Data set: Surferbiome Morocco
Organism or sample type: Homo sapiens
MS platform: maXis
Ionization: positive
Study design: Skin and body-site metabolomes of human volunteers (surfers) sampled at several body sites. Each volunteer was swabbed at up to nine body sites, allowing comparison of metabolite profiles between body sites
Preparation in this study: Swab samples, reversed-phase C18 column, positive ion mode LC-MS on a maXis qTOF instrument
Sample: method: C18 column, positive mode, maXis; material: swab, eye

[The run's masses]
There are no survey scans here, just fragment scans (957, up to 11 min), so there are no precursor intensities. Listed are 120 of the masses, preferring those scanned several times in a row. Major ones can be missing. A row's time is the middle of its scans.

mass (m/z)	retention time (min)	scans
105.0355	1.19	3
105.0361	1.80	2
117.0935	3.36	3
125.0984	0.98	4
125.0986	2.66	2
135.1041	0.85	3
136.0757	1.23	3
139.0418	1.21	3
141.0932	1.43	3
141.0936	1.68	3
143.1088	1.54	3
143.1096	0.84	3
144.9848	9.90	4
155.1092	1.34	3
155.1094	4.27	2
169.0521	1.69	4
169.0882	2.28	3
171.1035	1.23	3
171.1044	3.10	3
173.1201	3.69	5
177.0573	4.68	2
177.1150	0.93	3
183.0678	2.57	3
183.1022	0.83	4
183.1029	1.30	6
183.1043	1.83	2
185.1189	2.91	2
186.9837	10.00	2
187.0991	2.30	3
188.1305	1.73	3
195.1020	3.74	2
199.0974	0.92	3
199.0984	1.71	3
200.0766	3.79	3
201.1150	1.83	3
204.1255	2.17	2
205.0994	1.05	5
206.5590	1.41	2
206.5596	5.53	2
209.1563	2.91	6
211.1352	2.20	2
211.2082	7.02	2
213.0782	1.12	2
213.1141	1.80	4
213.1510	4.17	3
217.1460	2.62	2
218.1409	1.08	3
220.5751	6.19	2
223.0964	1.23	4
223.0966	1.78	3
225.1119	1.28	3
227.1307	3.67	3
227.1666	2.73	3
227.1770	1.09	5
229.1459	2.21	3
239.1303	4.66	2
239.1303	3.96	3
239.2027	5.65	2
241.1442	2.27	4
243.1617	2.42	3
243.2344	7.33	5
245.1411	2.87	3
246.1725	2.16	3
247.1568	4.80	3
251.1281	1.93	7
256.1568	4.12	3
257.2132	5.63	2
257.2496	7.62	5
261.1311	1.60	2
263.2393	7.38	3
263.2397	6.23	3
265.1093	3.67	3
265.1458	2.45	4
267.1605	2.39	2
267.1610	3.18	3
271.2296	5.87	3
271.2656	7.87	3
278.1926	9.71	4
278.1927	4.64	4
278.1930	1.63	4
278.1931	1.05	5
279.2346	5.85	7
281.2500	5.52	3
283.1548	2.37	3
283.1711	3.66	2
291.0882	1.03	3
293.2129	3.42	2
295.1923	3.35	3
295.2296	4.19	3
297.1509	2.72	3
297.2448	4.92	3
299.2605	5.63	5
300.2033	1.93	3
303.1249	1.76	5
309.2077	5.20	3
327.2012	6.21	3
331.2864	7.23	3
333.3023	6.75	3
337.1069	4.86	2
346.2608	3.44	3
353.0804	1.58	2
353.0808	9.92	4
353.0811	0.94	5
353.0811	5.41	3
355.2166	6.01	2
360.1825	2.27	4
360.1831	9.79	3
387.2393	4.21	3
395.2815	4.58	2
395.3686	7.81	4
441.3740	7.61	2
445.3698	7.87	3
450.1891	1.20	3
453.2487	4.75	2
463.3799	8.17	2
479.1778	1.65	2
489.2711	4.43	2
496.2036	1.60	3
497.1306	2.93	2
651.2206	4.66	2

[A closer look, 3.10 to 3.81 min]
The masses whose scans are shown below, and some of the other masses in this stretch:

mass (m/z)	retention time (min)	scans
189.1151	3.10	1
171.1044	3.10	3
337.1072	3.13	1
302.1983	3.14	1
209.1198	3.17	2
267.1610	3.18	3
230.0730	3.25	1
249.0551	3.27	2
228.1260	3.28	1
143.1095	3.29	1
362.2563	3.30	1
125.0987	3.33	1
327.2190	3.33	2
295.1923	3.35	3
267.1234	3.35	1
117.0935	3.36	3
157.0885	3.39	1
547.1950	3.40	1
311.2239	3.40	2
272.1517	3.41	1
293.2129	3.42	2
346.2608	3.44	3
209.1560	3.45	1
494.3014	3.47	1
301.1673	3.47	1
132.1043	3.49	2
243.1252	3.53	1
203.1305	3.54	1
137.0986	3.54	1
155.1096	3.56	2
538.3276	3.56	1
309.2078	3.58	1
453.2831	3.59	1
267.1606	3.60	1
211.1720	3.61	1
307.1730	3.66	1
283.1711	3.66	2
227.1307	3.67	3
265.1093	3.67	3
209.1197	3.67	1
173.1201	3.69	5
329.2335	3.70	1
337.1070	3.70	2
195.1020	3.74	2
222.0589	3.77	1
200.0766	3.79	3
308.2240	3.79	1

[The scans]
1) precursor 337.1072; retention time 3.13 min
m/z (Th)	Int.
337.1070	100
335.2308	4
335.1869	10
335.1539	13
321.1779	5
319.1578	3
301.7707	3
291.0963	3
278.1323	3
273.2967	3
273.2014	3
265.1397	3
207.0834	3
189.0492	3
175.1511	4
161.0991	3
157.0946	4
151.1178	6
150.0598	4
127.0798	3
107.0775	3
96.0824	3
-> Ion formula probably C18H18NaO5+. A better scan would help confirm this.

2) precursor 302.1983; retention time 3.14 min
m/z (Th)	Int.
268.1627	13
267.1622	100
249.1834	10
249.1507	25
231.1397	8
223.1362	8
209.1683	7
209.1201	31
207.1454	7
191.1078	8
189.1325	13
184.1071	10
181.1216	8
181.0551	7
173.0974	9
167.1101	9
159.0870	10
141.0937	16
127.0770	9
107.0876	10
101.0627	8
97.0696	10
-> Fragment formulas: 267.1622 C15H23O4+, 209.1201 C12H17O3+. Composition C15H28NO5+; not identified further.

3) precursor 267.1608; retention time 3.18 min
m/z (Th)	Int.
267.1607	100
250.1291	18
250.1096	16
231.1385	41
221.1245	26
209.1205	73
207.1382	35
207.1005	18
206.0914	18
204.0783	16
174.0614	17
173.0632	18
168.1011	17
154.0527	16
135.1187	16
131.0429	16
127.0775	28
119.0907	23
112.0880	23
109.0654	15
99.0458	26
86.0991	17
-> Assigned ions: 231.1385 C15H19O2+, 209.1205 C12H17O3+, 207.1382 C13H19O2+, 135.1187 C10H15+, 127.0775 C7H11O2+, 99.0458 C5H7O2+. Composition C15H23O4+; not identified further.

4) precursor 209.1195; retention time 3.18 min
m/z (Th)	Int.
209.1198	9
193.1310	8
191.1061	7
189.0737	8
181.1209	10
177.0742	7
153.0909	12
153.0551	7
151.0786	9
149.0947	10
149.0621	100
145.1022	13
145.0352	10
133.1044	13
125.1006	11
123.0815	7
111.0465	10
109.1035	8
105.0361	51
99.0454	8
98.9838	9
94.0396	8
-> Peaks explained: 149.0621 C9H9O2+, 105.0361 C7H5O+. Ion formula probably C12H17O3+.
Ranked candidates for C12H16O3 [M+H]+: 0.10 2-propan-2-yloxyethyl benzoate, CC(C)OCCOC(=O)c1ccccc1 | 0.03 methyl 4-(3-hydroxybutyl)benzoate, COC(=O)c1ccc(CCC(C)O)cc1 | 0.87 something else

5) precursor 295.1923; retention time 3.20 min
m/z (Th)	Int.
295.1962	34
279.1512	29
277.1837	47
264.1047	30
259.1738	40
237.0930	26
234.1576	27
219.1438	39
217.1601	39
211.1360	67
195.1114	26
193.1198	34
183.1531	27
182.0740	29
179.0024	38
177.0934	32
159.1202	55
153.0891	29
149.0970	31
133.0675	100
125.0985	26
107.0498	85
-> Composition C17H27O4+; not identified further.

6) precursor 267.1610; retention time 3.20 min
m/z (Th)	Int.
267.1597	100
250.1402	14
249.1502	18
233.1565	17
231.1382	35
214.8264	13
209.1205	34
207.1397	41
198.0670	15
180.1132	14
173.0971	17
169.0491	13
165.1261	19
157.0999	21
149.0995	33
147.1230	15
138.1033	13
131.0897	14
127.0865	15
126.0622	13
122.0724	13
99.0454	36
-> Fragment formulas: 249.1502 C15H21O3+, 231.1382 C15H19O2+, 209.1205 C12H17O3+, 207.1397 C13H19O2+, 173.0971 C12H13O+, 99.0454 C5H7O2+. Composition C15H23O4+; not identified further.

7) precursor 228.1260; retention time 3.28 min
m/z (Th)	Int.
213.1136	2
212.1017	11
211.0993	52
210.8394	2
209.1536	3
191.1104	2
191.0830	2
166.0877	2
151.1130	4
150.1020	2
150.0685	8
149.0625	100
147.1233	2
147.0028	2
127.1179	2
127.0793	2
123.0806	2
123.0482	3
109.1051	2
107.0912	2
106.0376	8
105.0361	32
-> Likely 2-(2-Hydroxyethoxy)ethyl benzoate, O=C(OCCOCCO)c1ccccc1 (C11H14O4, [M+NH4]+). Likely class: Benzene and substituted derivatives.
Ranked candidates for C11H14O4 [M+NH4]+: 0.79 2-(2-Hydroxyethoxy)ethyl benzoate, O=C(OCCOCCO)c1ccccc1 | 0.21 something else

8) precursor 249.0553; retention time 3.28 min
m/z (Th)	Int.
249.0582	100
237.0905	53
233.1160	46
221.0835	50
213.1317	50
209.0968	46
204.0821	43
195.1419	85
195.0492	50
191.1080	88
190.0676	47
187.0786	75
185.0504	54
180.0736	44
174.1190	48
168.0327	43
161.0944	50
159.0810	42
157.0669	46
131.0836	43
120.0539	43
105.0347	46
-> Elutes with scan 7, and the two masses fit one molecule, C11H14O4, as [M+NH4]+ there and [M+K]+ here. The ion is then C11H14KO4+.

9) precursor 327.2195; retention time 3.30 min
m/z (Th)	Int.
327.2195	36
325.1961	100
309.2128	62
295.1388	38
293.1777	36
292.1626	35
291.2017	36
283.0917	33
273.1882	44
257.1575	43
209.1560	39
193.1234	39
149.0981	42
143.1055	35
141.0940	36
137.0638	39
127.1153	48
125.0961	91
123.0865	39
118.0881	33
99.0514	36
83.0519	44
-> Ion formula probably C18H31O5+. A better scan would help confirm this.

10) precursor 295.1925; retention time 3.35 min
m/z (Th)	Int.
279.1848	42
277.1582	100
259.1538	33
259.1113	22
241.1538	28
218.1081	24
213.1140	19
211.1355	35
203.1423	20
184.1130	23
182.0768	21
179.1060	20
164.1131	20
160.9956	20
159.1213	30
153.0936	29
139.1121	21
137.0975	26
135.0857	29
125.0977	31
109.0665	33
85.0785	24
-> Ion formula probably C17H27O4+. A better scan would help confirm this. Some main peaks are unassigned, so the spectrum may be mixed.

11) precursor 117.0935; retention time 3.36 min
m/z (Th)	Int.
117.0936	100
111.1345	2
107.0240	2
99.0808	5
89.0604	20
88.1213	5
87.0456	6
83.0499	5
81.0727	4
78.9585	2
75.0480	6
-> Precursor loses 2 H2O to 81.0727. By mass alone: 89.0604 C4H9O2+, 87.0456 C4H7O2+.

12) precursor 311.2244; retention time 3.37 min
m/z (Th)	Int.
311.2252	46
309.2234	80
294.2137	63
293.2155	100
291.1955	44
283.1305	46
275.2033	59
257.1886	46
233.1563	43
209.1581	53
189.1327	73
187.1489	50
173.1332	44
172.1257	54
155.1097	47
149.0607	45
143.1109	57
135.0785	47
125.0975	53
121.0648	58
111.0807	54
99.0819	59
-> Assigned ions: 293.2155 C18H29O3+, 275.2033 C18H27O2+, 121.0648 C8H9O+, 99.0819 C6H11O+. Ion formula probably C18H31O4+. Some main peaks are unassigned, so the spectrum may be mixed.

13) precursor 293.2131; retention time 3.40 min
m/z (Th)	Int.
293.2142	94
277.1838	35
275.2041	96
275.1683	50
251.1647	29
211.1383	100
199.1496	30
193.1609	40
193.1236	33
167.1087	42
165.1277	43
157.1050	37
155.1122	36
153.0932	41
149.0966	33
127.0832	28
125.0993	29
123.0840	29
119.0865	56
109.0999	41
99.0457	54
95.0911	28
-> Assigned ions: 275.2041 C18H27O2+, 165.1277 C11H17O+, 119.0865 C9H11+, 99.0457 C5H7O2+. Ion formula probably C18H29O3+.

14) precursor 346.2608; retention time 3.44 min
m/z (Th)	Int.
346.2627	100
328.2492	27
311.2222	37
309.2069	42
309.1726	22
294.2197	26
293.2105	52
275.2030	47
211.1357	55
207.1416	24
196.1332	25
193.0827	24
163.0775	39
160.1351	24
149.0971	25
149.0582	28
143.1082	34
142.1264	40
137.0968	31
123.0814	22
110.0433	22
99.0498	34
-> Ion formula probably C18H36NO5+. A better scan would help confirm this.

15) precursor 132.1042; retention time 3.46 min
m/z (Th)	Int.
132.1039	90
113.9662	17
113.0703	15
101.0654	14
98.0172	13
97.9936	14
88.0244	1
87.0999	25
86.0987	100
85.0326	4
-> Tentatively Leucine, CC(C)CC(N)C(=O)O or a related isomer (C6H13NO2, [M+H]+). A better scan would help confirm this.

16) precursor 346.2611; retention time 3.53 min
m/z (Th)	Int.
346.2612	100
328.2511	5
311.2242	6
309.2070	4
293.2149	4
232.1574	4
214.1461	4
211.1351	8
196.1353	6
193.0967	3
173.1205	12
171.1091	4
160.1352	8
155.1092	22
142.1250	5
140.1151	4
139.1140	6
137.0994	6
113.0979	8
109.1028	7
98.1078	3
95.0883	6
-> Ion formula probably C18H36NO5+.

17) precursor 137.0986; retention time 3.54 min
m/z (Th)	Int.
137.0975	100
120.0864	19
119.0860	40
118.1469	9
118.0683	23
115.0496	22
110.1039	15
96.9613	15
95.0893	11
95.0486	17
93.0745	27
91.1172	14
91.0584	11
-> Ion formula probably C9H13O+. Another ion of the same compound would help confirm this.

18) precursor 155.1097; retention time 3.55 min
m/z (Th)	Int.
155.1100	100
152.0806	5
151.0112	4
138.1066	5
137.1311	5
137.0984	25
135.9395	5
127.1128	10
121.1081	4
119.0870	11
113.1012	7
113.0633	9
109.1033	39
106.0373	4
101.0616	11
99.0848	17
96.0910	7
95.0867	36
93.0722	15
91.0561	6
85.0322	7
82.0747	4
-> Precursor loses H2O to 137.0984, C3H6 to 113.0633, CH2O2 to 109.1033. By mass alone: 109.1033 C8H13+, 95.0867 C7H11+, 93.0722 C7H9+.

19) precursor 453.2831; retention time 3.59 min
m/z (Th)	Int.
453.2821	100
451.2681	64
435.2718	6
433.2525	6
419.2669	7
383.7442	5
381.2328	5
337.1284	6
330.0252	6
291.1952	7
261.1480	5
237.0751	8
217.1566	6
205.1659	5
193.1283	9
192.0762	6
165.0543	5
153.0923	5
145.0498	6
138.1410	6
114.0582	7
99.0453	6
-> Precursor loses H2O to 435.2718.

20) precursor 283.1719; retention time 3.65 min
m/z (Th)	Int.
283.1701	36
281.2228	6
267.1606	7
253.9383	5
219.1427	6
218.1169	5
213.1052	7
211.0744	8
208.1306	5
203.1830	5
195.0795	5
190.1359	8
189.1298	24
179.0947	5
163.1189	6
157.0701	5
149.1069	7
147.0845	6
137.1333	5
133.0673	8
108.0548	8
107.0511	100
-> Ion formula probably C19H23O2+.

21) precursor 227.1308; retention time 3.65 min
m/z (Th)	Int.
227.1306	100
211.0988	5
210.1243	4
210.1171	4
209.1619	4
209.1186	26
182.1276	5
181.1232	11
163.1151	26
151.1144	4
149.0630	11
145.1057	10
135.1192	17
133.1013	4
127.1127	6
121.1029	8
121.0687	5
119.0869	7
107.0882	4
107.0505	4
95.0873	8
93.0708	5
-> Assigned product ions: 209.1186 C12H17O3+, 181.1232 C11H17O2+, 135.1192 C10H15+, 121.1029 C9H13+, 119.0869 C9H11+, 95.0873 C7H11+. Ion C12H19O4+, likely [M+H]+ of C12H18O4; structure open.

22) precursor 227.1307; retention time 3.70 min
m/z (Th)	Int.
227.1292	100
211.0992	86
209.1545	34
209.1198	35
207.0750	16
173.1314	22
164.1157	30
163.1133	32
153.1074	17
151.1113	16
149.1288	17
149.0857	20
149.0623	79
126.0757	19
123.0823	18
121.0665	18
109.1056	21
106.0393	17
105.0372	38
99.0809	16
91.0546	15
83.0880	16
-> Composition C12H19O4+; not identified further. A better scan would help confirm this.

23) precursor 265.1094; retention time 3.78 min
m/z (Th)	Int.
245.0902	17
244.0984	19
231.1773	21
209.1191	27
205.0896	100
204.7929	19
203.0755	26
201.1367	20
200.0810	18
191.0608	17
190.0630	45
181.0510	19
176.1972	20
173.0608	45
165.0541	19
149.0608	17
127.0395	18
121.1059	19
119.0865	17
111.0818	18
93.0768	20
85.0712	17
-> Fragment formulas: 209.1191 C12H17O3+, 205.0896 C12H13O3+, 173.0608 C11H9O2+. Composition C14H17O5+; not identified further. Some main peaks are unassigned, so the spectrum may be mixed.

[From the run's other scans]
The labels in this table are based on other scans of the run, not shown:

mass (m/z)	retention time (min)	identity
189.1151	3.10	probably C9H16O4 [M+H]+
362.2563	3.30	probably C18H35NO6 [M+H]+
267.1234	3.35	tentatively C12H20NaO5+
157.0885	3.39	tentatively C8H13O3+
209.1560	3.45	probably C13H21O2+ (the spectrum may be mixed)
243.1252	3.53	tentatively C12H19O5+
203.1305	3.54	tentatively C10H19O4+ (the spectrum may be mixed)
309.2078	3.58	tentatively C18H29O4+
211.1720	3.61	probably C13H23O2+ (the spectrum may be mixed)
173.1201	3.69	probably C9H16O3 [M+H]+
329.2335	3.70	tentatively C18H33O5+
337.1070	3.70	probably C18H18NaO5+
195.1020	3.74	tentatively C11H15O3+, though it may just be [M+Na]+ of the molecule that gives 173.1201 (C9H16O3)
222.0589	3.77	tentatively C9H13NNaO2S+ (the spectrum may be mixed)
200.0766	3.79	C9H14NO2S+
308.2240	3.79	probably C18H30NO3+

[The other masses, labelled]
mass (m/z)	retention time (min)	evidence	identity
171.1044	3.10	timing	probably [M+H-H2O]+ of the molecule that gives 189.1151 (C9H16O4)
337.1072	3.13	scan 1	tentatively C18H18NaO5+
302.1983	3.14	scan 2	C15H28NO5+
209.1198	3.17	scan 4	tentatively C12H17O3+
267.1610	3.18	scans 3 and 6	probably C15H23O4+
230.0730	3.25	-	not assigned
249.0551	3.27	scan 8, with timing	probably [M+K]+ of the molecule that gives 228.1260 (likely 2-(2-Hydroxyethoxy)ethyl benzoate), usually a lab contaminant
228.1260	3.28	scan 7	likely 2-(2-Hydroxyethoxy)ethyl benzoate, C11H14O4 [M+NH4]+, usually a lab contaminant
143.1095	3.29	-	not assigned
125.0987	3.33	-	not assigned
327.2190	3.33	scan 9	tentatively C18H31O5+
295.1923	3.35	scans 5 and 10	probably C17H27O4+
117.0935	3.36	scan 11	not assigned
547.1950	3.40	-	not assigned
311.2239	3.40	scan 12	tentatively C18H31O4+ (the spectrum may be mixed)
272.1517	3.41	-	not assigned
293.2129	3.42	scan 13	tentatively C18H29O3+
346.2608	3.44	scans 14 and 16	tentatively C18H36NO5+
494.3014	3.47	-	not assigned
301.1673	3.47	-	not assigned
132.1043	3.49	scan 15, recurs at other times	tentatively Leucine or an isomer, C6H13NO2 [M+H]+ (perhaps background, or a peak's tail)
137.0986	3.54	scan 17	tentatively C9H13O+
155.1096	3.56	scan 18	not assigned
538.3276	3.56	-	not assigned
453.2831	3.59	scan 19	not assigned
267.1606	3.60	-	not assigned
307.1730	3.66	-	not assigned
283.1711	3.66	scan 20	tentatively C19H23O2+
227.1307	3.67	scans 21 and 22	probably C12H18O4 [M+H]+
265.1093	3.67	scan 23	probably C14H17O5+ (the spectrum may be mixed)
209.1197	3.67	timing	probably [M+H-H2O]+ of the molecule that gives 227.1307 (C12H18O4)

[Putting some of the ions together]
- At 3.10 min, 2 masses probably come from one molecule, C9H16O4: 189.1151 [M+H]+ and 171.1044 [M+H-H2O]+.
- At 3.28 min, 2 masses probably come from one molecule, likely 2-(2-Hydroxyethoxy)ethyl benzoate (C11H14O4), usually a lab contaminant: 228.1260 [M+NH4]+ and 249.0551 [M+K]+.
- At 3.67 min, 2 masses probably come from one molecule, C12H18O4: 227.1307 [M+H]+ and 209.1197 [M+H-H2O]+.